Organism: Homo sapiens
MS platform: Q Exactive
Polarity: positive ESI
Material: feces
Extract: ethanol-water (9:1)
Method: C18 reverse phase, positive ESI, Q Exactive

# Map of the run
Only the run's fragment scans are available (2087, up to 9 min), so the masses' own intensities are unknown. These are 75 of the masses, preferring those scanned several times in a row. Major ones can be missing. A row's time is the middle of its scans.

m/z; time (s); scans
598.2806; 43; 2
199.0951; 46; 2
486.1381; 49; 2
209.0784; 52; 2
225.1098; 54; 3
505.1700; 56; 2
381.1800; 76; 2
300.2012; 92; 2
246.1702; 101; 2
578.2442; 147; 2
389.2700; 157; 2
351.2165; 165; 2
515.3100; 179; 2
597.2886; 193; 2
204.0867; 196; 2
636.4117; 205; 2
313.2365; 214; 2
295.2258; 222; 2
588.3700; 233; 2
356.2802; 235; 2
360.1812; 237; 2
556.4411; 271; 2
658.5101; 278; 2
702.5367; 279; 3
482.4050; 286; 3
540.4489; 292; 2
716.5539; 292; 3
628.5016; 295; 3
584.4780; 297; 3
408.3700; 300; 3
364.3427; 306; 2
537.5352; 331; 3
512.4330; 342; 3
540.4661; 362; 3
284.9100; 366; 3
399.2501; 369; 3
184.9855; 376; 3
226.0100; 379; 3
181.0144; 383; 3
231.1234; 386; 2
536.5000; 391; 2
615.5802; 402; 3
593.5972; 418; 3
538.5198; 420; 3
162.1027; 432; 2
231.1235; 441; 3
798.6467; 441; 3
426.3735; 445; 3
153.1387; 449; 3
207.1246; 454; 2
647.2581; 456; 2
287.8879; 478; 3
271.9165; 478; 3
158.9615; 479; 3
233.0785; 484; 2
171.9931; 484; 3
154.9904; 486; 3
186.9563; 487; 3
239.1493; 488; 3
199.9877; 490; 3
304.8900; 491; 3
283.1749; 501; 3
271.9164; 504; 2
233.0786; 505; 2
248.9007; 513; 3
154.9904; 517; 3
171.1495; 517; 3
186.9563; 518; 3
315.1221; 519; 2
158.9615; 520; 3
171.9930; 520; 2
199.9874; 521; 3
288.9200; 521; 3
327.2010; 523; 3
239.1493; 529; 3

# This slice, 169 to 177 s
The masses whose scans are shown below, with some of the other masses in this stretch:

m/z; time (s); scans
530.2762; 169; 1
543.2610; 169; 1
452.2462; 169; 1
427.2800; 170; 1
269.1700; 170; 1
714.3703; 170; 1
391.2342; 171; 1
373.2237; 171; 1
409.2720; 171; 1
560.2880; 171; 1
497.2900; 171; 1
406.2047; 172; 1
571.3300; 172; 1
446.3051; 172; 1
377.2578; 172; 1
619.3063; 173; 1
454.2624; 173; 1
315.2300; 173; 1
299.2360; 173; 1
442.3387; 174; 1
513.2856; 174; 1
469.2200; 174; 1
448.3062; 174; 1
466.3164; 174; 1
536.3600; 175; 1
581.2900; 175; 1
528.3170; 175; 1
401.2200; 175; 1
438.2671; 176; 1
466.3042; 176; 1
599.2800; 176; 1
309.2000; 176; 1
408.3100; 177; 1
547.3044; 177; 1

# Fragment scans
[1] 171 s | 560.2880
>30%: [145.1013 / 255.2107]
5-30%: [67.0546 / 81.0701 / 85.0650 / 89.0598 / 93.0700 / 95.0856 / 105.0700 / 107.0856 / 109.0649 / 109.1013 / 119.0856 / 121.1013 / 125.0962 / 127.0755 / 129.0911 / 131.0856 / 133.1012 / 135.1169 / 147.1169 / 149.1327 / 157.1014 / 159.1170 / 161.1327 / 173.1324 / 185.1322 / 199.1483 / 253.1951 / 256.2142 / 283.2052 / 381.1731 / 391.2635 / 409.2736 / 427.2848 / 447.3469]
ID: Small ions: 173.1324 C13H17+, 161.1327 C12H17+, 159.1170 C12H15+, 157.1014 C12H13+, 149.1327 C11H17+, 147.1169 C11H15+, 145.1013 C11H13+, 135.1169 C10H15+, 133.1012 C10H13+, 131.0856 C10H11+, 119.0856 C9H11+, 109.1013 C8H13+, 107.0856 C8H11+, 105.0700 C8H9+, 95.0856 C7H11+, 93.0700 C7H9+, 89.0598 C4H9O2+, 81.0701 C6H9+, 67.0546 C5H7+.

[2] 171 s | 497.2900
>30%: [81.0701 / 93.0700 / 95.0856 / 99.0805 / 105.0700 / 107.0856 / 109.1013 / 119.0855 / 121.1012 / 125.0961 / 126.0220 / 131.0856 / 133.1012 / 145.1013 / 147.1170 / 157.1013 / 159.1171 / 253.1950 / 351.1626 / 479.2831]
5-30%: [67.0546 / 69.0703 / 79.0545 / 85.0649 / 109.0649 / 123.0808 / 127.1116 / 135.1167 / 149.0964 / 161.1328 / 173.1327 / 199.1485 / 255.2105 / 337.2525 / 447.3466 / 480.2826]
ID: Small ions: 173.1327 C13H17+, 161.1328 C12H17+, 159.1171 C12H15+, 157.1013 C12H13+, 149.0964 C10H13O+, 147.1170 C11H15+, 145.1013 C11H13+, 135.1167 C10H15+, 133.1012 C10H13+, 131.0856 C10H11+, 123.0808 C8H11O+, 119.0855 C9H11+, 109.1013 C8H13+, 107.0856 C8H11+, 105.0700 C8H9+, 95.0856 C7H11+, 93.0700 C7H9+, 81.0701 C6H9+, 79.0545 C6H7+, 69.0703 C5H9+, 67.0546 C5H7+.

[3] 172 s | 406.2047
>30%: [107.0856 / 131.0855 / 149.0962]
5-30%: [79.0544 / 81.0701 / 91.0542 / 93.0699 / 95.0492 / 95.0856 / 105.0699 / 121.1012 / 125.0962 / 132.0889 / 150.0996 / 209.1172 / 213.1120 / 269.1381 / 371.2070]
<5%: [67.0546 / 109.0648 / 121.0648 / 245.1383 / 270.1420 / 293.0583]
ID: Best ion formula, uncertain: C18H32NO9+. This scan alone may not settle the call. Confidence 0.52.
Peaks: 67.0546 C5H7+ | 79.0544 C6H7+ | 81.0701 C6H9+ | 91.0542 C7H7+ | 93.0699 C7H9+ | 95.0492 C6H7O+ | 95.0856 C7H11+ | 105.0699 C8H9+ | 107.0856 C8H11+ | 109.0648 C7H9O+ | 121.0648 C8H9O+ | 125.0962 C8H13O+ | 131.0855 C10H11+ | 149.0962 C10H13O+ | 209.1172 C12H17O3+ | 213.1120 C11H17O4+ | 245.1383 C12H21O5+ | 269.1381 C14H21O5+

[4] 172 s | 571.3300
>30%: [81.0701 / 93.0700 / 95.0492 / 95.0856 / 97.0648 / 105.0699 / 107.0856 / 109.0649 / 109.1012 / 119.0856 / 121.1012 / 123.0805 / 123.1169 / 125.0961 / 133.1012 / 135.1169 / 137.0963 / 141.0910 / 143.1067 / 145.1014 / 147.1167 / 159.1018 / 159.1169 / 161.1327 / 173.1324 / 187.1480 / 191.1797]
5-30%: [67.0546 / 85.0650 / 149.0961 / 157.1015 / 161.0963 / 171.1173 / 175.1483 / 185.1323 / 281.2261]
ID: Tentative formulas, best first: C26H51O13+, score 0.33; C30H51O8S+, score 0.09. Small ions: 173.1324 C13H17+, 171.1173 C13H15+, 161.1327 C12H17+, 159.1169 C12H15+, 159.1018 C8H15O3+, 157.1015 C12H13+, 147.1167 C11H15+, 145.1014 C11H13+, 135.1169 C10H15+, 133.1012 C10H13+, 123.1169 C9H15+, 119.0856 C9H11+, 109.1012 C8H13+, 107.0856 C8H11+, 105.0699 C8H9+, 95.0856 C7H11+, 93.0700 C7H9+, 85.0650 C5H9O+, 81.0701 C6H9+, 67.0546 C5H7+.

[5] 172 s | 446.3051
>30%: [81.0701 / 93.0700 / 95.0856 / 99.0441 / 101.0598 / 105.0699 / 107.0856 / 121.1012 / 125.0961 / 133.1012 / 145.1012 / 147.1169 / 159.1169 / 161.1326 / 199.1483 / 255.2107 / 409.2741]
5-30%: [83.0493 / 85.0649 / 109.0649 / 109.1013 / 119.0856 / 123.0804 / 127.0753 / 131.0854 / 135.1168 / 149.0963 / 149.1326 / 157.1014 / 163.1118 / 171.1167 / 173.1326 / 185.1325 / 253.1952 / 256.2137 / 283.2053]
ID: Tentative formulas, best first: C30H40NO2+, score 0.72. Assuming C30H40NO2+: assigned product ions: 283.2053 C20H27O+, 255.2107 C19H27+, 253.1952 C19H25+, 199.1483 C15H19+, 185.1325 C14H17+, 173.1326 C13H17+, 171.1167 C13H15+, 163.1118 C11H15O+, 161.1326 C12H17+, 159.1169 C12H15+, 157.1014 C12H13+, 149.1326 C11H17+, 149.0963 C10H13O+, 147.1169 C11H15+, 145.1012 C11H13+, 135.1168 C10H15+, 133.1012 C10H13+, 131.0854 C10H11+, 127.0753 C7H11O2+, 125.0961 C8H13O+, 123.0804 C8H11O+, 119.0856 C9H11+, 109.1013 C8H13+, 109.0649 C7H9O+, 107.0856 C8H11+, 105.0699 C8H9+, 101.0598 C5H9O2+, 99.0441 C5H7O2+, 95.0856 C7H11+, 93.0700 C7H9+, 85.0649 C5H9O+, 83.0493 C5H7O+, 81.0701 C6H9+.

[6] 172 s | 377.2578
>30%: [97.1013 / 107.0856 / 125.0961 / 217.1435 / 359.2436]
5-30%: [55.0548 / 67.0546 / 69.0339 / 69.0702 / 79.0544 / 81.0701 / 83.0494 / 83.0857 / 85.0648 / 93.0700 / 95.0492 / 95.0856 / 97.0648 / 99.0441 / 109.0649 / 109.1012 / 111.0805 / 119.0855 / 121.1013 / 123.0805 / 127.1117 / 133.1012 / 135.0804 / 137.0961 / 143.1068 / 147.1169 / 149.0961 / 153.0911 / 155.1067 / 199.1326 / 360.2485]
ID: Small ions: 147.1169 C11H15+, 133.1012 C10H13+, 119.0855 C9H11+, 109.1012 C8H13+, 107.0856 C8H11+, 97.1013 C7H13+, 95.0856 C7H11+, 93.0700 C7H9+, 83.0857 C6H11+, 83.0494 C5H7O+, 81.0701 C6H9+, 79.0544 C6H7+, 69.0702 C5H9+, 69.0339 C4H5O+, 67.0546 C5H7+, 55.0548 C4H7+.

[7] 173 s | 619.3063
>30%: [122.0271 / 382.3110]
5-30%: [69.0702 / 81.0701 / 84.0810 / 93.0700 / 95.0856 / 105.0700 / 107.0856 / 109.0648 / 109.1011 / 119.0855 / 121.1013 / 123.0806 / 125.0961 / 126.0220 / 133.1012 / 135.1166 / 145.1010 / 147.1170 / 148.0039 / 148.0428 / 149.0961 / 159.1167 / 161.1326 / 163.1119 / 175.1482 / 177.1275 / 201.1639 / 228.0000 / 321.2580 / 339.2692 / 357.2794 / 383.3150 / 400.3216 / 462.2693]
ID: Small ions: 161.1326 C12H17+, 159.1167 C12H15+, 147.1170 C11H15+, 145.1010 C11H13+, 135.1166 C10H15+, 133.1012 C10H13+, 119.0855 C9H11+, 109.1011 C8H13+, 107.0856 C8H11+, 105.0700 C8H9+, 95.0856 C7H11+, 93.0700 C7H9+, 84.0810 C5H10N+, 81.0701 C6H9+, 69.0702 C5H9+.

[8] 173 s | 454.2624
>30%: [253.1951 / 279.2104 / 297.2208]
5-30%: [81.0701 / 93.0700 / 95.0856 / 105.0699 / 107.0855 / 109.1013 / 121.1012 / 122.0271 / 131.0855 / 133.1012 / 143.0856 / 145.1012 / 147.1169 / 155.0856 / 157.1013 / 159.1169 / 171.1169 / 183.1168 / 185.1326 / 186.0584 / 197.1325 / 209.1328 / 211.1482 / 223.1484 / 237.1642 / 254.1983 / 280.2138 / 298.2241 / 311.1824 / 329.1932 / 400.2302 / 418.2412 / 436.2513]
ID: Ion C24H40NO5S+, likely [M+H]+ of C24H39NO5S; structure open. Confidence 0.73. Likely class: Steroids and steroid derivatives.
Peaks: 81.0701 C6H9+ | 93.0700 C7H9+ | 95.0856 C7H11+ | 105.0699 C8H9+ | 107.0855 C8H11+ | 109.1013 C8H13+ | 122.0271 C3H8NO2S+ | 131.0855 C10H11+ | 133.1012 C10H13+ | 143.0856 C11H11+ | 145.1012 C11H13+ | 147.1169 C11H15+ | 155.0856 C12H11+ | 157.1013 C12H13+ | 159.1169 C12H15+ | 171.1169 C13H15+ | 183.1168 C14H15+ | 185.1326 C14H17+ | 186.0584 C8H12NO2S+ | 197.1325 C15H17+ | 209.1328 C16H17+ | 211.1482 C16H19+ | 223.1484 C17H19+ | 237.1642 C18H21+ | 253.1951 C19H25+ | 279.2104 C21H27+ | 297.2208 C21H29O+ | 311.1824 C21H27S+ | 329.1932 C21H29OS+ | 400.2302 C24H34NO2S+ (3 H2O lost) | 418.2412 C24H36NO3S+ (2 H2O lost) | 436.2513 C24H38NO4S+ (H2O lost)

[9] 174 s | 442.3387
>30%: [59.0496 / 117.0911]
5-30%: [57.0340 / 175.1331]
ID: Likely PPG (7), CC(O)COC(C)COC(C)COC(C)COC(C)COC(C)COC(C)CO (C21H44O8, [M+NH4]+). Confidence 0.71. Likely class: Organooxygen compounds.
Structure candidates for C21H44O8 [M+NH4]+, most likely first: PPG (7), CC(O)COC(C)COC(C)COC(C)COC(C)COC(C)COC(C)CO 0.71 | CC(O)COCC(C)OCC(C)OCC(C)OCC(C)OCC(C)OCC(C)O 0.05 | other 0.24
Peaks: 57.0340 C3H5O+ | 59.0496 C3H7O+ | 117.0911 C6H13O2+ | 175.1331 C9H19O3+

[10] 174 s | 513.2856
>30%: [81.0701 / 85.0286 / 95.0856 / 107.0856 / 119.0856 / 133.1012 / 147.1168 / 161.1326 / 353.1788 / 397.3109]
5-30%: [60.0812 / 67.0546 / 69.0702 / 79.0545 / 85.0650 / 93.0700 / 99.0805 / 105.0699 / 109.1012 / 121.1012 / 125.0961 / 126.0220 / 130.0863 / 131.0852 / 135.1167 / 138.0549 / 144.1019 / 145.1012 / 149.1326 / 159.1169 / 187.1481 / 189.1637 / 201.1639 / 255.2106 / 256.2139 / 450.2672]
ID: Small ions: 161.1326 C12H17+, 159.1169 C12H15+, 149.1326 C11H17+, 147.1168 C11H15+, 145.1012 C11H13+, 135.1167 C10H15+, 133.1012 C10H13+, 131.0852 C10H11+, 119.0856 C9H11+, 109.1012 C8H13+, 107.0856 C8H11+, 105.0699 C8H9+, 95.0856 C7H11+, 93.0700 C7H9+, 85.0286 C4H5O2+, 81.0701 C6H9+, 79.0545 C6H7+, 69.0702 C5H9+, 67.0546 C5H7+, 60.0812 C3H10N+.

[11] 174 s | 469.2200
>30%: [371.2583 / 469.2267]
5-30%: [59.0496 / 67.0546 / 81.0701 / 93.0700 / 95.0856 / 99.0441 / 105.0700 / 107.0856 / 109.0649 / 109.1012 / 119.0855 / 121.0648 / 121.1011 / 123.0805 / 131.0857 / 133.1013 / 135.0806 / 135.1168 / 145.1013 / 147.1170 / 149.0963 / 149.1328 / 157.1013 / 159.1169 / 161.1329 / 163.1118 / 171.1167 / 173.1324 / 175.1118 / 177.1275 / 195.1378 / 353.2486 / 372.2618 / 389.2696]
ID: Small ions: 173.1324 C13H17+, 171.1167 C13H15+, 161.1329 C12H17+, 159.1169 C12H15+, 157.1013 C12H13+, 149.1328 C11H17+, 147.1170 C11H15+, 145.1013 C11H13+, 135.1168 C10H15+, 133.1013 C10H13+, 131.0857 C10H11+, 119.0855 C9H11+, 109.1012 C8H13+, 107.0856 C8H11+, 105.0700 C8H9+, 95.0856 C7H11+, 93.0700 C7H9+, 81.0701 C6H9+, 67.0546 C5H7+, 59.0496 C3H7O+.

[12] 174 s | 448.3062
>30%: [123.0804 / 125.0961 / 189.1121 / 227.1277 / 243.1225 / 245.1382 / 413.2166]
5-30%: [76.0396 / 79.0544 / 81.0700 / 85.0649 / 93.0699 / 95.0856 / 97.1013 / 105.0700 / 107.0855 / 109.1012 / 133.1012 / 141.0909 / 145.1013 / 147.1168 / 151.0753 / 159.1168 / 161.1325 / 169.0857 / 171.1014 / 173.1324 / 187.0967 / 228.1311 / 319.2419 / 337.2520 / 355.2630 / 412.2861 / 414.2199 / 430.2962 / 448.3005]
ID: Ion formula C26H42NO5+; adduct and structure open. Confidence 0.99. Likely class: Steroids and steroid derivatives.
Peaks: 76.0396 C2H6NO2+ | 79.0544 C6H7+ | 81.0700 C6H9+ | 85.0649 C5H9O+ | 93.0699 C7H9+ | 95.0856 C7H11+ | 97.1013 C7H13+ | 105.0700 C8H9+ | 107.0855 C8H11+ | 109.1012 C8H13+ | 123.0804 C8H11O+ | 125.0961 C8H13O+ | 133.1012 C10H13+ | 141.0909 C8H13O2+ | 145.1013 C11H13+ | 147.1168 C11H15+ | 151.0753 C9H11O2+ | 159.1168 C12H15+ | 161.1325 C12H17+ | 169.0857 C9H13O3+ | 171.1014 C9H15O3+ | 173.1324 C13H17+ | 187.0967 C9H15O4+ | 189.1121 C9H17O4+ | 227.1277 C12H19O4+ | 243.1225 C12H19O5+ | 245.1382 C12H21O5+ | 319.2419 C24H31+ | 337.2520 C24H33O+ | 355.2630 C24H35O2+ (C2H7NO3 lost) | 412.2861 C26H38NO3+ (2 H2O lost) | 430.2962 C26H40NO4+ (H2O lost)

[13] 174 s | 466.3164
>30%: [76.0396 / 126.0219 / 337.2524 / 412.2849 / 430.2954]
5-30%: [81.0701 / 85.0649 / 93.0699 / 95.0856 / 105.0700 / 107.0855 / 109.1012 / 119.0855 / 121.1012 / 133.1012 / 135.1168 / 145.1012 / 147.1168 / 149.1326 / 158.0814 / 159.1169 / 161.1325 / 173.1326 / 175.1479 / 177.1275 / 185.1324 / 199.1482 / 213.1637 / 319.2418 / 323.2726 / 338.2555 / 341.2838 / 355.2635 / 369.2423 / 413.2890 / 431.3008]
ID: Tentatively glycohyocholic acid, CC(CCC(=O)NCC(=O)O)C1CCC2C3C(O)C(O)C4CC(O)CCC4(C)C3CCC12C (C26H43NO6, [M+H]+). Confidence 0.65. Likely class: Steroids and steroid derivatives.
Structure candidates for C26H43NO6 [M+H]+, most likely first: glycohyocholic acid, CC(CCC(=O)NCC(=O)O)C1CCC2C3C(O)C(O)C4CC(O)CCC4(C)C3CCC12C 0.65 | other 0.35
Peaks: 76.0396 C2H6NO2+ | 81.0701 C6H9+ | 85.0649 C5H9O+ | 93.0699 C7H9+ | 95.0856 C7H11+ | 105.0700 C8H9+ | 107.0855 C8H11+ | 109.1012 C8H13+ | 119.0855 C9H11+ | 133.1012 C10H13+ | 135.1168 C10H15+ | 145.1012 C11H13+ | 147.1168 C11H15+ | 149.1326 C11H17+ | 158.0814 C7H12NO3+ | 159.1169 C12H15+ | 161.1325 C12H17+ | 173.1326 C13H17+ | 175.1479 C13H19+ | 177.1275 C12H17O+ | 185.1324 C14H17+ | 199.1482 C15H19+ | 213.1637 C16H21+ | 319.2418 C24H31+ | 323.2726 C24H35+ | 337.2524 C24H33O+ | 341.2838 C24H37O+ | 355.2635 C24H35O2+ | 369.2423 C24H33O3+ | 412.2849 C26H38NO3+ (3 H2O lost) | 430.2954 C26H40NO4+ (2 H2O lost)

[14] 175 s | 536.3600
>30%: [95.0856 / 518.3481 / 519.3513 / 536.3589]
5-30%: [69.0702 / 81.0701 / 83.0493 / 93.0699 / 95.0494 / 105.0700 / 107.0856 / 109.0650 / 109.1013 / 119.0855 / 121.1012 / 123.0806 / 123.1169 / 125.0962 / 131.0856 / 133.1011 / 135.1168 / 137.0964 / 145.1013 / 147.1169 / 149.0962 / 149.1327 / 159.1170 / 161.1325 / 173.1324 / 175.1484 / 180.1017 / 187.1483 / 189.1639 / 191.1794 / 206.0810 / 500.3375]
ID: Best ion formula, uncertain: C30H50NO7+. Confidence 0.64.
Peaks: 69.0702 C5H9+ | 81.0701 C6H9+ | 83.0493 C5H7O+ | 93.0699 C7H9+ | 95.0494 C6H7O+ | 95.0856 C7H11+ | 105.0700 C8H9+ | 107.0856 C8H11+ | 109.0650 C7H9O+ | 109.1013 C8H13+ | 119.0855 C9H11+ | 123.0806 C8H11O+ | 123.1169 C9H15+ | 125.0962 C8H13O+ | 131.0856 C10H11+ | 133.1011 C10H13+ | 135.1168 C10H15+ | 137.0964 C9H13O+ | 145.1013 C11H13+ | 147.1169 C11H15+ | 149.0962 C10H13O+ | 149.1327 C11H17+ | 159.1170 C12H15+ | 161.1325 C12H17+ | 173.1324 C13H17+ | 175.1484 C13H19+ | 180.1017 C10H14NO2+ | 187.1483 C14H19+ | 189.1639 C14H21+ | 191.1794 C14H23+ | 206.0810 C11H12NO3+ | 500.3375 C30H46NO5+ (2 H2O lost) | 518.3481 C30H48NO6+ (H2O lost) | 536.3589 precursor

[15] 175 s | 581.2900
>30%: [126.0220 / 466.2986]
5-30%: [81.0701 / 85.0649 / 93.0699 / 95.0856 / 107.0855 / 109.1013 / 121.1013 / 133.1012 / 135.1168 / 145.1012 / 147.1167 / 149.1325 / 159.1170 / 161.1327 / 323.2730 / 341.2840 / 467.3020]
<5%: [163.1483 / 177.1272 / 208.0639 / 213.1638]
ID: Tentatively taurolithocholate sulfate, CC(CCC(=O)NCCS(=O)(=O)O)C1CCC2C3CCC4CC(OS(=O)(=O)O)CCC4(C)C3CCC12C (C26H45NO8S2, [M+NH4]+). Confidence 0.65. Likely class: Steroids and steroid derivatives.
Structure candidates for C26H45NO8S2 [M+NH4]+, most likely first: taurolithocholate sulfate, CC(CCC(=O)NCCS(=O)(=O)O)C1CCC2C3CCC4CC(OS(=O)(=O)O)CCC4(C)C3CCC12C 0.65 | other 0.35
Peaks: 81.0701 C6H9+ | 85.0649 C5H9O+ | 93.0699 C7H9+ | 95.0856 C7H11+ | 107.0855 C8H11+ | 109.1013 C8H13+ | 126.0220 C2H8NO3S+ | 133.1012 C10H13+ | 135.1168 C10H15+ | 145.1012 C11H13+ | 147.1167 C11H15+ | 149.1325 C11H17+ | 159.1170 C12H15+ | 161.1327 C12H17+ | 163.1483 C12H19+ | 177.1272 C12H17O+ | 208.0639 C7H14NO4S+ | 213.1638 C16H21+ | 323.2730 C24H35+ | 341.2840 C24H37O+

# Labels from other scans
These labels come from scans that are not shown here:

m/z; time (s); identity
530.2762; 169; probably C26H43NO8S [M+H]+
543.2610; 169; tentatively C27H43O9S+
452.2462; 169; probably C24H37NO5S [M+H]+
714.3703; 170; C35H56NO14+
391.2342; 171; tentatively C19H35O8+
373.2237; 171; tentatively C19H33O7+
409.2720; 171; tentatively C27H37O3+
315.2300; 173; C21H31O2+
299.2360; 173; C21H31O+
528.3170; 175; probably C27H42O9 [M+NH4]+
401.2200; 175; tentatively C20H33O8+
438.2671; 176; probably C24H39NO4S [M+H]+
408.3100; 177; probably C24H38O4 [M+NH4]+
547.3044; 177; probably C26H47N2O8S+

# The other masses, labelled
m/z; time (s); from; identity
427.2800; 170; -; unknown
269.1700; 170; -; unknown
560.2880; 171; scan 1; unknown
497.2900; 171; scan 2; unknown
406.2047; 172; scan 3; tentatively C18H32NO9+
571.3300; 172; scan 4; unknown
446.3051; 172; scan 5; unknown
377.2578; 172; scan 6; unknown
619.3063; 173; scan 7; unknown
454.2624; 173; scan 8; probably C24H39NO5S [M+H]+
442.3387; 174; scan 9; likely PPG (7), C21H44O8 [M+NH4]+, usually a lab contaminant
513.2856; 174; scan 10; unknown
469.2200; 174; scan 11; unknown
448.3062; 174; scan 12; C26H42NO5+
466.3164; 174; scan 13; tentatively glycohyocholic acid, C26H43NO6 [M+H]+
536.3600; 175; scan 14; tentatively C30H50NO7+
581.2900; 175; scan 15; tentatively taurolithocholate sulfate, C26H45NO8S2 [M+NH4]+
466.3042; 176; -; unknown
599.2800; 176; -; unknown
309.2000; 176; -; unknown